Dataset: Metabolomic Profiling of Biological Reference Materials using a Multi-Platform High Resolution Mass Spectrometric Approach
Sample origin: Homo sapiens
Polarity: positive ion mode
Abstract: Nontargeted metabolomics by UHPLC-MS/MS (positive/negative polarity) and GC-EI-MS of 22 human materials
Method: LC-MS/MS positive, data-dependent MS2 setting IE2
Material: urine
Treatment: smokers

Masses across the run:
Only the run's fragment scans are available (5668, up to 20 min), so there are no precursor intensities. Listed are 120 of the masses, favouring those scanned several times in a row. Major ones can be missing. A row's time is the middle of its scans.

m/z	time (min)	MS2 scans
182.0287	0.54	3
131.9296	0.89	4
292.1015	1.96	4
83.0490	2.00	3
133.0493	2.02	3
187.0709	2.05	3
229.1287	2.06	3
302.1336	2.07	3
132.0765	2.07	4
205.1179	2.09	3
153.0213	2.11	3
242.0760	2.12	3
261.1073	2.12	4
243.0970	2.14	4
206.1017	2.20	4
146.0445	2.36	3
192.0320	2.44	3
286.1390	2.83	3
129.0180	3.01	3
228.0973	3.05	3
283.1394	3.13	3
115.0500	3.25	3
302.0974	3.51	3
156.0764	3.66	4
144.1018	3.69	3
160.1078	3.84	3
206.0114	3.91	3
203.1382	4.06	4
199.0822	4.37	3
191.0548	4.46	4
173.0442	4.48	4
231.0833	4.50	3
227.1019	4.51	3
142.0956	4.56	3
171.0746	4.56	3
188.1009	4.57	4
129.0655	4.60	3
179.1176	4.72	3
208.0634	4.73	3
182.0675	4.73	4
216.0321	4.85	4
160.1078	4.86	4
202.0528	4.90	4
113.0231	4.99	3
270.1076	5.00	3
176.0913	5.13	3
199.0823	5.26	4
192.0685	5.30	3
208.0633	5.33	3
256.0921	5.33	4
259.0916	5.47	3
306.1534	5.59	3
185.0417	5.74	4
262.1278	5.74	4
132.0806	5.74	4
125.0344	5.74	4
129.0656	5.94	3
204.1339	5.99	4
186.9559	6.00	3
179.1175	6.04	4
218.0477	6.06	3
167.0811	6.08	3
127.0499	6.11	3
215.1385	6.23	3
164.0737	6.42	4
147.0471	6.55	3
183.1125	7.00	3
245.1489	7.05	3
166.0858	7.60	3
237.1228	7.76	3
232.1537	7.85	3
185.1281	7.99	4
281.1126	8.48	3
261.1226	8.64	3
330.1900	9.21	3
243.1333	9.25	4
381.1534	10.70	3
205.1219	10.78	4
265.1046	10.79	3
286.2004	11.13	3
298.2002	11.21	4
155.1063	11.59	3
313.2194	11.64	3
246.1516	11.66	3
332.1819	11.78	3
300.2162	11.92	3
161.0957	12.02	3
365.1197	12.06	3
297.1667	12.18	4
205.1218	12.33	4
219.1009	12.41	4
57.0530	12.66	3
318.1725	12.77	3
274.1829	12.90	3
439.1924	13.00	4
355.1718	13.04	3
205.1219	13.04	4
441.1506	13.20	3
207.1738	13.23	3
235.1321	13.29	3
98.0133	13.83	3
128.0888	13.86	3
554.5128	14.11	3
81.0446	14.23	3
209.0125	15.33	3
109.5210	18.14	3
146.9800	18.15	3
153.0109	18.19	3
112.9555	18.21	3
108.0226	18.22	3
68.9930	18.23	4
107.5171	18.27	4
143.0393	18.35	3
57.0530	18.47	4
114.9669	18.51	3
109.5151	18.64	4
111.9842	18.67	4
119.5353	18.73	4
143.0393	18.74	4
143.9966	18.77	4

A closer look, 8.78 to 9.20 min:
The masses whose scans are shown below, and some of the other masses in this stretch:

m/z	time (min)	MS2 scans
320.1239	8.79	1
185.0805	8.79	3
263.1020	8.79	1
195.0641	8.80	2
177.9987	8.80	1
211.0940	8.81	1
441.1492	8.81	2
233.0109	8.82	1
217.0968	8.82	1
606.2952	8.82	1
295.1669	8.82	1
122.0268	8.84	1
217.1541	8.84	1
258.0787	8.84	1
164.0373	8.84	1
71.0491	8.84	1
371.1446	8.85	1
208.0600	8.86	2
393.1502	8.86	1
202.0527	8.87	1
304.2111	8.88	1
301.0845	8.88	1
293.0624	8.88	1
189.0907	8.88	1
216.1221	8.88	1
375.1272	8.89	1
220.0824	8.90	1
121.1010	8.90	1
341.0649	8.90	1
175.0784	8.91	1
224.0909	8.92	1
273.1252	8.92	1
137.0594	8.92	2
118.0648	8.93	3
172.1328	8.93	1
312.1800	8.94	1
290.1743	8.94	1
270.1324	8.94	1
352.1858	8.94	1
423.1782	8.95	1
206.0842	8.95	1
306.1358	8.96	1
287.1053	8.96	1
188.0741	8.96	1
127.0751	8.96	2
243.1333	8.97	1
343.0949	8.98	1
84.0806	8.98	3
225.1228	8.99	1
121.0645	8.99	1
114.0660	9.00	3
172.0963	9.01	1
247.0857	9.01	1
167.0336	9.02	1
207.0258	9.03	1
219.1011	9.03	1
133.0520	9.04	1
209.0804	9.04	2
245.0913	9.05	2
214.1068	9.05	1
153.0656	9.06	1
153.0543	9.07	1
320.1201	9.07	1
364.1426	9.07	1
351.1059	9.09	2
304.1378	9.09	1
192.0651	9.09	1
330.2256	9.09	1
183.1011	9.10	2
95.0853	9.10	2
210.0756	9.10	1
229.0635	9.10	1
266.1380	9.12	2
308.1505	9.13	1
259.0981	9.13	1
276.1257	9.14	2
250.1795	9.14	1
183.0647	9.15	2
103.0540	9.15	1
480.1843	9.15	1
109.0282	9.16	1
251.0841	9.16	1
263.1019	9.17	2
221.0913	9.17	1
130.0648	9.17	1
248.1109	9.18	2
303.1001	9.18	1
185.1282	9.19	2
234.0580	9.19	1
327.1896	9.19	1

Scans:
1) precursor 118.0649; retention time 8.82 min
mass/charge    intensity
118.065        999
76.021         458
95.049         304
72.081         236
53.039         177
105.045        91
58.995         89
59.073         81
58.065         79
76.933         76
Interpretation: Composition C8H8N+; not identified further.

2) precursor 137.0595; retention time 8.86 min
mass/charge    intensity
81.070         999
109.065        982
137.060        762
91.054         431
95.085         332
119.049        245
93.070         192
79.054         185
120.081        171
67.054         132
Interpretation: Formula C8H8O2 ([M+H]+), rings plus double bonds: 5. No structure assigned.
Peak formulas, by exact mass:
- 137.060: precursor
- 119.049: C8H7O+ (H2O lost)
- 109.065: C7H9O+ (CO lost)
- 93.070: C7H9+ (CO2 lost)
- 91.054: C7H7+ (CH2O2 lost)
- 81.070: C6H9+ (C2O2 lost)
- 79.054: C6H7+ (C2H2O2 lost)
- 67.054: C5H7+ (C3H2O2 lost)

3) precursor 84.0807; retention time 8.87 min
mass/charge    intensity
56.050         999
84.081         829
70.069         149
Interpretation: Ion C5H10N+, likely [M+H]+ of C5H9N; structure open. This scan alone may not settle the call.
Peak formulas, by exact mass:
- 84.081: precursor
- 56.050: C3H6N+ (C2H4 lost)

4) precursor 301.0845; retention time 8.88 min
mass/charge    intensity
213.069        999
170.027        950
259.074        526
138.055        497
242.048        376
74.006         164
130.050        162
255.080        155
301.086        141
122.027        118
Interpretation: Ion C12H17N2O5S+, likely [M+H]+ of C12H16N2O5S; structure open. Likely class: Carboxylic acids and derivatives.
Peak formulas, by exact mass:
- 301.086: precursor
- 259.074: C10H15N2O4S+ (C2H2O lost)
- 255.080: C11H15N2O3S+ (CH2O2 lost)
- 242.048: C10H12NO4S+ (C2H5NO lost)
- 213.069: C9H13N2O2S+ (C3H4O3 lost)
- 170.027: C7H8NO2S+ (C5H9NO3 lost)
- 138.055: C7H8NO2+ (C5H9NO3S lost)
- 130.050: C5H8NO3+ (C7H9NO2S lost)
- 122.027: C3H8NO2S+ (C9H9NO3 lost)
- 74.006: C2H4NS+

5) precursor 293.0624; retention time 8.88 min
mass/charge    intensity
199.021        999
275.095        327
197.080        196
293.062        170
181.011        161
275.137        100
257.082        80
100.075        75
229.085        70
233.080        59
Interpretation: [M+Na]+ of C12H14O7; probably Phenyl glucuronide, O=C(O)C1OC(Oc2ccccc2)C(O)C(O)C1O or a near isomer.
Peak formulas, by exact mass:
- 293.062: precursor
- 199.021: C6H8NaO6+ (C6H6O lost)
- 197.080: C10H13O4+ (C2HNaO3 lost)
- 181.011: C6H6NaO5+ (C6H8O2 lost)

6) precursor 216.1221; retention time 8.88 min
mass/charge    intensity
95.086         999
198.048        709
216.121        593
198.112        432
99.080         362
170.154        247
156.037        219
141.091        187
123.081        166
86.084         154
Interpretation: Composition C10H18NO4+; not identified further.
Peak formulas, by exact mass:
- 216.121: precursor
- 198.112: C10H16NO3+ (H2O lost)
- 141.091: C8H13O2+ (C2H5NO2 lost)
- 123.081: C8H11O+ (C2H7NO3 lost)
- 99.080: C6H11O+ (C4H7NO3 lost)
- 95.086: C7H11+ (C3H7NO4 lost)

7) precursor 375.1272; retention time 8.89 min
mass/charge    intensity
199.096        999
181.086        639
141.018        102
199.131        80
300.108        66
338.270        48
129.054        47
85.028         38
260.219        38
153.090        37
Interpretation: Ion formula probably C16H23O10+.
Peak formulas, by exact mass:
- 199.096: C10H15O4+ (C6H8O6 lost)
- 181.086: C10H13O3+ (C6H10O7 lost)
- 141.018: C6H5O4+
- 129.054: C6H9O3+

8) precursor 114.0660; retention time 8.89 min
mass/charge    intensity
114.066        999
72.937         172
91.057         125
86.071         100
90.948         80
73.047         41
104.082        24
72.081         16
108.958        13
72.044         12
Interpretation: Ion formula probably C4H8N3O+. The call may need more than this one scan.

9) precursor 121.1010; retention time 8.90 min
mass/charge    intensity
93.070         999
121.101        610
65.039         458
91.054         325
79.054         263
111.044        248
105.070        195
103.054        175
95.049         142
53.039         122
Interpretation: Composition C9H13+; not identified further.
Peak formulas, by exact mass:
- 121.101: precursor
- 105.070: C8H9+ (CH4 lost)
- 93.070: C7H9+ (C2H4 lost)
- 91.054: C7H7+ (C2H6 lost)
- 79.054: C6H7+ (C3H6 lost)
- 65.039: C5H5+ (C4H8 lost)
- 53.039: C4H5+ (C5H8 lost)

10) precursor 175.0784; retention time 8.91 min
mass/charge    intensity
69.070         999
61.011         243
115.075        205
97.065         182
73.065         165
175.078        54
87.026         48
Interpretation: Composition C8H15O2S+; not identified further.
Peak formulas, by exact mass:
- 175.078: precursor
- 115.075: C6H11O2+ (C2H4S lost)
- 97.065: C6H9O+ (C2H6OS lost)
- 87.026: C4H7S+ (C4H8O2 lost)
- 73.065: C4H9O+ (C4H6OS lost)
- 69.070: C5H9+ (C3H6O2S lost)
- 61.011: C2H5S+ (C6H10O2 lost)

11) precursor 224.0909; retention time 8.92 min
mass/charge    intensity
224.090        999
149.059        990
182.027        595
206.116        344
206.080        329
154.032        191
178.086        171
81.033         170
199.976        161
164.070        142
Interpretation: Mass differences fit H2O to 206.080, CH2O2 to 178.086, C2H4O2 to 164.070, C2H5NO2 to 149.059. Small ions: 81.033 C5H5O+.

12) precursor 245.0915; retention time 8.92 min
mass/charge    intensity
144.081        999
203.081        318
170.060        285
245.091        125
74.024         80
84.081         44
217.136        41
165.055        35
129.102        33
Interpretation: Ion formula probably C13H13N2O3+.
Possible structures for C13H12N2O3 [M+H]+ (probability):
- O=Cn1c2c(c3ccccc31)CC(C(=O)O)NC2, p=0.15
- 2-[2-(1H-indol-3-yl)-4-oxoazetidin-1-yl]acetic acid, O=C(O)CN1C(=O)CC1c1c[nH]c2ccccc12, p=0.06
- something else, p=0.79
Peak formulas, by exact mass:
- 245.091: precursor
- 203.081: C11H11N2O2+ (C2H2O lost)
- 170.060: C11H8NO+ (C2H5NO2 lost)
- 144.081: C10H10N+ (C3H3NO3 lost)
- 74.024: C2H4NO2+ (C11H9NO lost)

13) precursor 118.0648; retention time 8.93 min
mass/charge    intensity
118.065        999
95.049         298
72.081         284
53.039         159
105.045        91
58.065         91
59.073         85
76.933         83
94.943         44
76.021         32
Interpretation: Composition C8H8N+; not identified further.

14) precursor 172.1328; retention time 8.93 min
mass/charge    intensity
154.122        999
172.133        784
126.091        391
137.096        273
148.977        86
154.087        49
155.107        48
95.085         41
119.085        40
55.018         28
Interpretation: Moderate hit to gabapentin, C(C(=O)O)C1(CN)CCCCC1; C9H17NO2 as [M+H]+. The formula is firmer than the structure.
Peak formulas, by exact mass:
- 172.133: precursor
- 155.107: C9H15O2+ (NH3 lost)
- 154.122: C9H16NO+ (H2O lost)
- 137.096: C9H13O+ (H2O + NH3 lost)
- 119.085: C9H11+ (2 H2O + NH3 lost)
- 95.085: C7H11+ (C2H7NO2 lost)
- 55.018: C3H3O+ (C6H15NO lost)

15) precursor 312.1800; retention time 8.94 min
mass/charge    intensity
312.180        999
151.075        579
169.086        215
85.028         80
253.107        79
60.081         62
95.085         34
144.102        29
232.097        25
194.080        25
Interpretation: Composition C16H26NO5+; not identified further.
Peak formulas, by exact mass:
- 312.180: precursor
- 253.107: C13H17O5+ (C3H9N lost)
- 232.097: C13H14NO3+
- 169.086: C9H13O3+ (C7H13NO2 lost)
- 151.075: C9H11O2+ (C7H15NO3 lost)
- 144.102: C7H14NO2+ (C9H12O3 lost)
- 95.085: C7H11+
- 85.028: C4H5O2+
- 60.081: C3H10N+

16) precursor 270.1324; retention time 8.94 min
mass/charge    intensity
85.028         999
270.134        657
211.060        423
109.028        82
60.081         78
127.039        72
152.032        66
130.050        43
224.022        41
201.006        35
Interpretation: Composition C13H20NO5+; not identified further.
Peak formulas, by exact mass:
- 270.134: precursor
- 211.060: C10H11O5+ (C3H9N lost)
- 130.050: C5H8NO3+ (C8H12O2 lost)
- 127.039: C6H7O3+ (C7H13NO2 lost)
- 109.028: C6H5O2+ (C7H15NO3 lost)
- 85.028: C4H5O2+ (C9H15NO3 lost)
- 60.081: C3H10N+

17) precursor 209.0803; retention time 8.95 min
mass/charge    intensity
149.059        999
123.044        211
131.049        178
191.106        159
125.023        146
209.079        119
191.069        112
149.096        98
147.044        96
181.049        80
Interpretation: Composition C11H13O4+; not identified further. This scan alone may not settle the call.
Peak formulas, by exact mass:
- 209.079: precursor
- 181.049: C9H9O4+ (C2H4 lost)
- 149.059: C9H9O2+ (C2H4O2 lost)
- 147.044: C9H7O2+ (C2H6O2 lost)
- 131.049: C9H7O+ (C2H6O3 lost)
- 125.023: C6H5O3+ (C5H8O lost)
- 123.044: C7H7O2+ (C4H6O2 lost)

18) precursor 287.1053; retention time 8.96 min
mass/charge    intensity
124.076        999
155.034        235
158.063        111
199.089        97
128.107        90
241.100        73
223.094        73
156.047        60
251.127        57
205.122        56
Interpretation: Ion C12H19N2O4S+, likely [M+H]+ of C12H18N2O4S; structure open.
Possible structures for C12H18N2O4S [M+H]+ (probability):
- CC(=O)NC(CSC1CC(=O)N2CCCC12)C(=O)O (in silico), p=0.12
- something else, p=0.88
Peak formulas, by exact mass:
- 241.100: C11H17N2O2S+ (CH2O2 lost)
- 199.089: C9H15N2OS+ (C3H4O3 lost)
- 158.063: C7H12NOS+ (C5H7NO3 lost)
- 156.047: C7H10NOS+ (C5H9NO3 lost)
- 155.034: C7H7O4+ (C5H12N2S lost)
- 128.107: C7H14NO+ (C5H5NO3S lost)
- 124.076: C7H10NO+ (C5H9NO3S lost)

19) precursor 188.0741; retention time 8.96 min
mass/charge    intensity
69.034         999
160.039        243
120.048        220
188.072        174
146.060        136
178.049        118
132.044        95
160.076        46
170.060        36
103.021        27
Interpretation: Ion formula probably C8H14NO2S+. This ion alone may not settle the call.
Peak formulas, by exact mass:
- 188.072: precursor
- 120.048: C4H10NOS+ (C4H4O lost)
- 69.034: C4H5O+ (C4H9NOS lost)

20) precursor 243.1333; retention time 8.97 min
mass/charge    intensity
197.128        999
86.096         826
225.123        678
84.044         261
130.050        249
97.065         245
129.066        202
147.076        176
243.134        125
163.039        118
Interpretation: Ion C11H19N2O4+, likely [M+H]+ of C11H18N2O4; structure open.
Possible structures for C11H18N2O4 [M+H]+ (probability):
- 3-(5-butan-2-yl-3,6-dioxopiperazin-2-yl)propanoic acid, CCC(C)C1NC(=O)C(CCC(=O)O)NC1=O, p=0.05
- PyroglutamylIsoleucine, CCC(C)C(NC(=O)C1CCC(=O)N1)C(=O)O, p=0.05
- Pyroglutamylleucine, CC(C)CC(NC(=O)C1CCC(=O)N1)C(=O)O, p=0.05
- something else, p=0.85
Peak formulas, by exact mass:
- 243.134: precursor
- 225.123: C11H17N2O3+ (H2O lost)
- 197.128: C10H17N2O2+ (CH2O2 lost)
- 147.076: C5H11N2O3+ (C6H8O lost)
- 130.050: C5H8NO3+ (C6H11NO lost)
- 129.066: C5H9N2O2+ (C6H10O2 lost)
- 97.065: C6H9O+ (C5H10N2O3 lost)
- 86.096: C5H12N+ (C6H7NO4 lost)
- 84.044: C4H6NO+ (C7H13NO3 lost)

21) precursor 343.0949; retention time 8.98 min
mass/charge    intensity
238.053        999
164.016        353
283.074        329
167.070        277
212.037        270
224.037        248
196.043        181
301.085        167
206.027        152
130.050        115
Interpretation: Ion C14H19N2O6S+, likely [M+H]+ of C14H18N2O6S; structure open.
Peak formulas, by exact mass:
- 301.085: C12H17N2O5S+ (C2H2O lost)
- 283.074: C12H15N2O4S+ (C2H4O2 lost)
- 238.053: C11H12NO3S+ (C3H7NO3 lost)
- 224.037: C10H10NO3S+ (C4H9NO3 lost)
- 212.037: C9H10NO3S+ (C5H9NO3 lost)
- 206.027: C10H8NO2S+ (C4H11NO4 lost)
- 196.043: C9H10NO2S+ (C5H9NO4 lost)
- 167.070: C9H11O3+ (C5H8N2O3S lost)
- 164.016: C8H6NOS+ (C6H13NO5 lost)
- 130.050: C5H8NO3+

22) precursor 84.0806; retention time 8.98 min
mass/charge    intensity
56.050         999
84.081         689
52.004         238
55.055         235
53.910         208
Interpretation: Composition C5H10N+; not identified further. Possibly formed in the source.
Peak formulas, by exact mass:
- 84.081: precursor
- 56.050: C3H6N+ (C2H4 lost)
- 55.055: C4H7+ (CH3N lost)

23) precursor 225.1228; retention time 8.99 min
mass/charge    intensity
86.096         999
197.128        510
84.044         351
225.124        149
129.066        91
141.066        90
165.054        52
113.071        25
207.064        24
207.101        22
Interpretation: Comes out with scan 20, and the two masses fit one molecule, C11H18N2O4, as [M+H]+ there and [M+H-H2O]+ here. The ion is then C11H17N2O3+.
Peak formulas, by exact mass:
- 225.124: precursor
- 197.128: C10H17N2O2+ (CO lost)
- 165.054: C9H9O3+ (C2H8N2 lost)
- 141.066: C6H9N2O2+ (C5H8O lost)
- 129.066: C5H9N2O2+ (C6H8O lost)
- 86.096: C5H12N+ (C6H5NO3 lost)
- 84.044: C4H6NO+ (C7H11NO2 lost)

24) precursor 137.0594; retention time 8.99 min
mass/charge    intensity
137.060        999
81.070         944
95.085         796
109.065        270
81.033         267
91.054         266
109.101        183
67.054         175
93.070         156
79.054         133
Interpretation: Composition C8H9O2+; not identified further.
Peak formulas, by exact mass:
- 137.060: precursor
- 109.065: C7H9O+ (CO lost)
- 93.070: C7H9+ (CO2 lost)
- 91.054: C7H7+ (CH2O2 lost)
- 81.070: C6H9+ (C2O2 lost)
- 81.033: C5H5O+ (C3H4O lost)
- 79.054: C6H7+ (C2H2O2 lost)
- 67.054: C5H7+ (C3H2O2 lost)

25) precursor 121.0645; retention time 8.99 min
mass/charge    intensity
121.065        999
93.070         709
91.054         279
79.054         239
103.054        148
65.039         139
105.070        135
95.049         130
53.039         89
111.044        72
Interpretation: Composition C8H9O+; not identified further.
Peak formulas, by exact mass:
- 121.065: precursor
- 103.054: C8H7+ (H2O lost)
- 95.049: C6H7O+ (C2H2 lost)
- 93.070: C7H9+ (CO lost)
- 91.054: C7H7+ (CH2O lost)
- 79.054: C6H7+ (C2H2O lost)
- 65.039: C5H5+ (C3H4O lost)
- 53.039: C4H5+ (C4H4O lost)

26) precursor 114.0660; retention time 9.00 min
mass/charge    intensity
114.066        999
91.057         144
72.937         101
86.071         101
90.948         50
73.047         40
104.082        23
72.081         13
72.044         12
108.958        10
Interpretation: Ion formula probably C4H8N3O+. The call may need more than this one scan.

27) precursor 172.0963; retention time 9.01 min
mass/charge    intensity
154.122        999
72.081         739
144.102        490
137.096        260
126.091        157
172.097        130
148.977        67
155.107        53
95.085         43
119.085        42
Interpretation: Ion C8H14NO3+, likely [M+H]+ of C8H13NO3; structure open.
Peak formulas, by exact mass:
- 172.097: precursor
- 144.102: C7H14NO2+ (CO lost)
- 126.091: C7H12NO+ (CH2O2 lost)
- 95.085: C7H11+ (CH3NO3 lost)
- 72.081: C4H10N+ (C4H4O3 lost)

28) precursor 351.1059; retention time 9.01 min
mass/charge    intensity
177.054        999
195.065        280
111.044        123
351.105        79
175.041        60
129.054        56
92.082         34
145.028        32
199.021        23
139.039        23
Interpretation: Tentatively 3-O-Feruloylquinic acid, COc1cc(C=CC(=O)OC2CC(O)(C(=O)O)CC(O)C2O)ccc1O or a related isomer (C17H20O9, [M+H-H2O]+).
Possible structures (probability):
- 3-O-Feruloylquinic acid, COc1cc(C=CC(=O)OC2CC(O)(C(=O)O)CC(O)C2O)ccc1O as [M+H-H2O]+, p=0.47
- COc1cc(C=CC(=O)OC2CC(C(=O)O)=CC(O)C2O)ccc1O as [M+H]+, p=0.08
- 3-Feruloyl-1,5-quinolactone, COc1cc(C=CC(=O)OC2CC3(O)CC(OC3=O)C2O)ccc1O as [M+H]+, p=0.07
- 4-Feruloylquinic acid, COc1cc(C=CC(=O)OC2C(O)CC(O)(C(=O)O)CC2O)ccc1O as [M+H-H2O]+, p=0.05
- COc1cc(C=CC(=O)O)ccc1OC(=O)C1=CC(O)C(O)C(O)C1 as [M+H]+, p=0.03
- something else, p=0.30
Peak formulas, by exact mass:
- 351.105: precursor
- 195.065: C10H11O4+ (C7H8O4 lost)
- 177.054: C10H9O3+ (C7H10O5 lost)
- 129.054: C6H9O3+
- 111.044: C6H7O2+

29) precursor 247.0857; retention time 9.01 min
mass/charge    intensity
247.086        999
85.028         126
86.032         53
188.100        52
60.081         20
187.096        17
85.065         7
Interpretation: Ion formula probably C16H11N2O+. This ion alone may not settle the call.

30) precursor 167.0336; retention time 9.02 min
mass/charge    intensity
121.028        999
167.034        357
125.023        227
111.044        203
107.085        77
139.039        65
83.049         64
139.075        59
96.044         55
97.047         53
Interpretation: Composition C8H7O4+; not identified further.
Peak formulas, by exact mass:
- 167.034: precursor
- 139.039: C7H7O3+ (CO lost)
- 125.023: C6H5O3+ (C2H2O lost)
- 121.028: C7H5O2+ (CH2O2 lost)
- 111.044: C6H7O2+ (C2O2 lost)
- 83.049: C5H7O+ (C3O3 lost)

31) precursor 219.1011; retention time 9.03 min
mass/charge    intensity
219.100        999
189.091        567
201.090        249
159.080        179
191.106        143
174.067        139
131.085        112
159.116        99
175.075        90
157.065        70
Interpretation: Composition C13H15O3+; not identified further.
Peak formulas, by exact mass:
- 219.100: precursor
- 201.090: C13H13O2+ (H2O lost)
- 191.106: C12H15O2+ (CO lost)
- 189.091: C12H13O2+ (CH2O lost)
- 175.075: C11H11O2+ (C2H4O lost)
- 174.067: C11H10O2+•
- 159.080: C11H11O+ (C2H4O2 lost)
- 157.065: C11H9O+ (C2H6O2 lost)
- 131.085: C10H11+ (C3H4O3 lost)

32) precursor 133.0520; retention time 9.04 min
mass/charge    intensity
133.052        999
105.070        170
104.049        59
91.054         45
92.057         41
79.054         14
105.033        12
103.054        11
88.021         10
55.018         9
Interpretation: Small ions: 104.049 C7H6N+, 103.054 C8H7+, 91.054 C7H7+, 79.054 C6H7+, 55.018 C3H3O+.

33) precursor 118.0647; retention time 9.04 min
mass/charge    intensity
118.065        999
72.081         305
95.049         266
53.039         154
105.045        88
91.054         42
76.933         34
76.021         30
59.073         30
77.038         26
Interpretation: Composition C8H8N+; not identified further.

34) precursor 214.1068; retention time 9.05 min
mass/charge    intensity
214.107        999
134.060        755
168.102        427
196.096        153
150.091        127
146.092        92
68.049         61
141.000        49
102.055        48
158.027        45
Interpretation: Ion C10H16NO4+, likely [M+H]+ of C10H15NO4; structure open.
Possible structures for C10H15NO4 [M+H]+ (probability):
- kainic acid, C=C(C)C1CNC(C(=O)O)C1CC(=O)O, p=0.21
- C#CCCCC(=O)NC(C(=O)O)C(C)O (in silico), p=0.12
- CC1(C)OC(=O)CC2C(C(=O)O)NCC21, p=0.08
- 2-(pent-4-ynylamino)pentanedioic acid, C#CCCCNC(CCC(=O)O)C(=O)O, p=0.04
- something else, p=0.55
Peak formulas, by exact mass:
- 214.107: precursor
- 196.096: C10H14NO3+ (H2O lost)
- 168.102: C9H14NO2+ (CH2O2 lost)
- 150.091: C9H12NO+ (CH2O2 + H2O lost)
- 134.060: C8H8NO+
- 102.055: C4H8NO2+ (C6H8O2 lost)
- 68.049: C4H6N+ (C6H10O4 lost)

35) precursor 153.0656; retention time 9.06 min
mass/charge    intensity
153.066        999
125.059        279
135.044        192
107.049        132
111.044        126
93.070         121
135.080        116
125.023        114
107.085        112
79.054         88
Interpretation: Composition C7H9N2O2+; not identified further.

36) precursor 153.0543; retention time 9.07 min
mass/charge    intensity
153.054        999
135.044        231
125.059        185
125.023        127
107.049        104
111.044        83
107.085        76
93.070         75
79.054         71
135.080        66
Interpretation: Composition C8H9O3+; not identified further.
Peak formulas, by exact mass:
- 153.054: precursor
- 135.044: C8H7O2+ (H2O lost)
- 125.059: C7H9O2+ (CO lost)
- 125.023: C6H5O3+ (C2H4 lost)
- 111.044: C6H7O2+ (C2H2O lost)
- 107.049: C7H7O+ (CH2O2 lost)
- 79.054: C6H7+ (C2H2O3 lost)

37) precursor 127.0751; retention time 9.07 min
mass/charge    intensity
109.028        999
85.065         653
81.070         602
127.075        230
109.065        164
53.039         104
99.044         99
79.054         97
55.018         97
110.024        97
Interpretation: Composition C7H11O2+; not identified further.
Peak formulas, by exact mass:
- 127.075: precursor
- 109.065: C7H9O+ (H2O lost)
- 99.044: C5H7O2+ (C2H4 lost)
- 85.065: C5H9O+ (C2H2O lost)
- 81.070: C6H9+ (CH2O2 lost)
- 79.054: C6H7+ (CH4O2 lost)
- 55.018: C3H3O+ (C4H8O lost)
- 53.039: C4H5+ (C3H6O2 lost)

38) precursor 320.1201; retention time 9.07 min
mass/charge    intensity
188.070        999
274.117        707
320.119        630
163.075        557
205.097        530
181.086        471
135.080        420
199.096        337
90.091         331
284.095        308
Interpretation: Small ions: 135.080 C9H11O+, 90.091 C4H12NO+.

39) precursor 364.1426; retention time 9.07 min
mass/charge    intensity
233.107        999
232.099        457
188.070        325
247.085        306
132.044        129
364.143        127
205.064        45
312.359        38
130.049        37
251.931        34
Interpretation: Ion C24H18N3O+, likely [M+H]+ of C24H17N3O; structure open.
Peak formulas, by exact mass:
- 364.143: precursor
- 247.085: C16H11N2O+ (C8H7N lost)
- 233.107: C16H13N2+ (C8H5NO lost)
- 232.099: C16H12N2+•
- 205.064: C15H9O+ (C9H9N3 lost)
- 132.044: C8H6NO+

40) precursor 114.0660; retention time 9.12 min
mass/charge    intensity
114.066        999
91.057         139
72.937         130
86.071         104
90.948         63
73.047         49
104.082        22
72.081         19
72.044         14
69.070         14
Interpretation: Ion formula probably C4H8N3O+. The call may need more than this one scan.

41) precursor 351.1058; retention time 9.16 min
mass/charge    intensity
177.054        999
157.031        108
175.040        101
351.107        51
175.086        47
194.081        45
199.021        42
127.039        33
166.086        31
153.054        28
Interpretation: Ion formula probably C17H19O8+.
Peak formulas, by exact mass:
- 351.107: precursor
- 177.054: C10H9O3+ (C7H10O5 lost)

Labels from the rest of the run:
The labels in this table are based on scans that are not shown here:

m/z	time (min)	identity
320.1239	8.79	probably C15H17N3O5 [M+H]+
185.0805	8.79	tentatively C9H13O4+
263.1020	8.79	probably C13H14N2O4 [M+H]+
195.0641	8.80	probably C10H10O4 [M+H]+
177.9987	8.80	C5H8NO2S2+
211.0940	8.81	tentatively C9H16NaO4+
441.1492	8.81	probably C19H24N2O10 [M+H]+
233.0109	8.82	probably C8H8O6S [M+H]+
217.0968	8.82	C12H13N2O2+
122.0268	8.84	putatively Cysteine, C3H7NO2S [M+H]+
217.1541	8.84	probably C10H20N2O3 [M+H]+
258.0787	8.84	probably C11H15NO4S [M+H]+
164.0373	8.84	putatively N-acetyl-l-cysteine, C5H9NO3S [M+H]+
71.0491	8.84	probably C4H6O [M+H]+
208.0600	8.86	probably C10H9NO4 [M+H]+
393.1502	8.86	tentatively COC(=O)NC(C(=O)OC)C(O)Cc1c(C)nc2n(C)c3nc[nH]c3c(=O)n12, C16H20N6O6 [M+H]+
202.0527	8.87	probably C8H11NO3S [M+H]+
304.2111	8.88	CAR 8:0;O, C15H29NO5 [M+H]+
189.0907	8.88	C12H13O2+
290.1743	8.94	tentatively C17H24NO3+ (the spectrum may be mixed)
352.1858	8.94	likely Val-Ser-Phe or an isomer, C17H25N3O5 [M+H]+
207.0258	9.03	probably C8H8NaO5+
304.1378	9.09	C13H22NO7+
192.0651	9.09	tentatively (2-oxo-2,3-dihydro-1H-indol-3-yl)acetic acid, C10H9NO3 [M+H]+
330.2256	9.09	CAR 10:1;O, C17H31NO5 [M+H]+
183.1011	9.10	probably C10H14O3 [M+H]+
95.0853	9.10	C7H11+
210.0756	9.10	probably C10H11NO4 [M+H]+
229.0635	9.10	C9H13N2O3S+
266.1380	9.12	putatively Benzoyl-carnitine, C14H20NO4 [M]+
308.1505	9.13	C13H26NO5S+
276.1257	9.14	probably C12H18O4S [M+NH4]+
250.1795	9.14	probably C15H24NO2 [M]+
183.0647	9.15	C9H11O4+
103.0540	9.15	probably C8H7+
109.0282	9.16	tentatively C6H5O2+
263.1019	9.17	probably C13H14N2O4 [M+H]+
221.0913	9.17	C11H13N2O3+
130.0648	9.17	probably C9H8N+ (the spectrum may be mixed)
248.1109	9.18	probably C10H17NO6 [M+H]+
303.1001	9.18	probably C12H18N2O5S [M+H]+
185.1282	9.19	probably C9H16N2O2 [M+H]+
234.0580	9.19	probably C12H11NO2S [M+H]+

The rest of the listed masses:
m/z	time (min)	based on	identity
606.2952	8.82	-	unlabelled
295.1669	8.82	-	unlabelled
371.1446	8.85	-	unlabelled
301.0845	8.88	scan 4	probably C12H16N2O5S [M+H]+
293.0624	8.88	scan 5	likely Phenyl glucuronide or an isomer, C12H14O7 [M+Na]+
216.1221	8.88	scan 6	C10H18NO4+
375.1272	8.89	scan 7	tentatively C16H23O10+
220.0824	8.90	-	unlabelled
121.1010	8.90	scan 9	C9H13+
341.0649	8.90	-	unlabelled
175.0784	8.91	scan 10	C8H15O2S+
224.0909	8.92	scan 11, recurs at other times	unlabelled (perhaps background, or a peak's tail)
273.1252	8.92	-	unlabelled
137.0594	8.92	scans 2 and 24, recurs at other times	probably C8H8O2 [M+H]+ (perhaps background, or a peak's tail)
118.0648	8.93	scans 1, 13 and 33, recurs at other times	probably C8H8N+ (perhaps background, or a peak's tail)
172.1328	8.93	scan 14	tentatively gabapentin or an isomer, C9H17NO2 [M+H]+
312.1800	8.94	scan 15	C16H26NO5+
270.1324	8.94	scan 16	C13H20NO5+
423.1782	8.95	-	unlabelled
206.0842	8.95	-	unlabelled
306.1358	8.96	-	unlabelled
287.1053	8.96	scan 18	probably C12H18N2O4S [M+H]+
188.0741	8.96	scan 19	tentatively C8H14NO2S+
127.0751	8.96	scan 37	C7H11O2+
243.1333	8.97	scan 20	probably C11H18N2O4 [M+H]+
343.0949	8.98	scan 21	probably C14H18N2O6S [M+H]+
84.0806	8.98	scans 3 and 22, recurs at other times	probably C5H9N [M+H]+ (perhaps background, or a peak's tail)
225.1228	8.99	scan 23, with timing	probably [M+H-H2O]+ of the molecule that gives 243.1333 (C11H18N2O4)
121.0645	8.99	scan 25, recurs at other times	C8H9O+ (perhaps background, or a peak's tail)
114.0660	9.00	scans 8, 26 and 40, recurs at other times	tentatively C4H8N3O+ (perhaps background, or a peak's tail)
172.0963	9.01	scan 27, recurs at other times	probably C8H13NO3 [M+H]+ (perhaps background, or a peak's tail)
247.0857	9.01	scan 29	tentatively C16H11N2O+
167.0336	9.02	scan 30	C8H7O4+
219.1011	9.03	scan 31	C13H15O3+
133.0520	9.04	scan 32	unlabelled
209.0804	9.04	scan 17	probably C11H13O4+
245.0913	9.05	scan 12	tentatively C13H13N2O3+
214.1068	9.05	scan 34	probably C10H15NO4 [M+H]+
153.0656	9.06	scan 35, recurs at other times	probably C7H9N2O2+ (perhaps background, or a peak's tail)
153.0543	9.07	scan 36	C8H9O3+
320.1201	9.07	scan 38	unlabelled
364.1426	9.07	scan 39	probably C24H17N3O [M+H]+
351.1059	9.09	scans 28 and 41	tentatively 3-O-Feruloylquinic acid or an isomer, C17H20O9 [M+H-H2O]+
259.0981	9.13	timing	probably [M+H]+ of the molecule that gives 276.1257 (C12H18O4S)
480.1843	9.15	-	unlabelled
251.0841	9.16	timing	probably [M+NH4]+ of the molecule that gives 234.0580 (C12H11NO2S)
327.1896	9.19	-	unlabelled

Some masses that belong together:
- At 8.97 min, 2 masses probably come from one molecule, C11H18N2O4: 243.1333 [M+H]+ and 225.1228 [M+H-H2O]+.
- At 9.14 min, 2 masses probably come from one molecule, C12H18O4S: 276.1257 [M+NH4]+ and 259.0981 [M+H]+.
- At 9.19 min, 2 masses probably come from one molecule, C12H11NO2S: 234.0580 [M+H]+ and 251.0841 [M+NH4]+.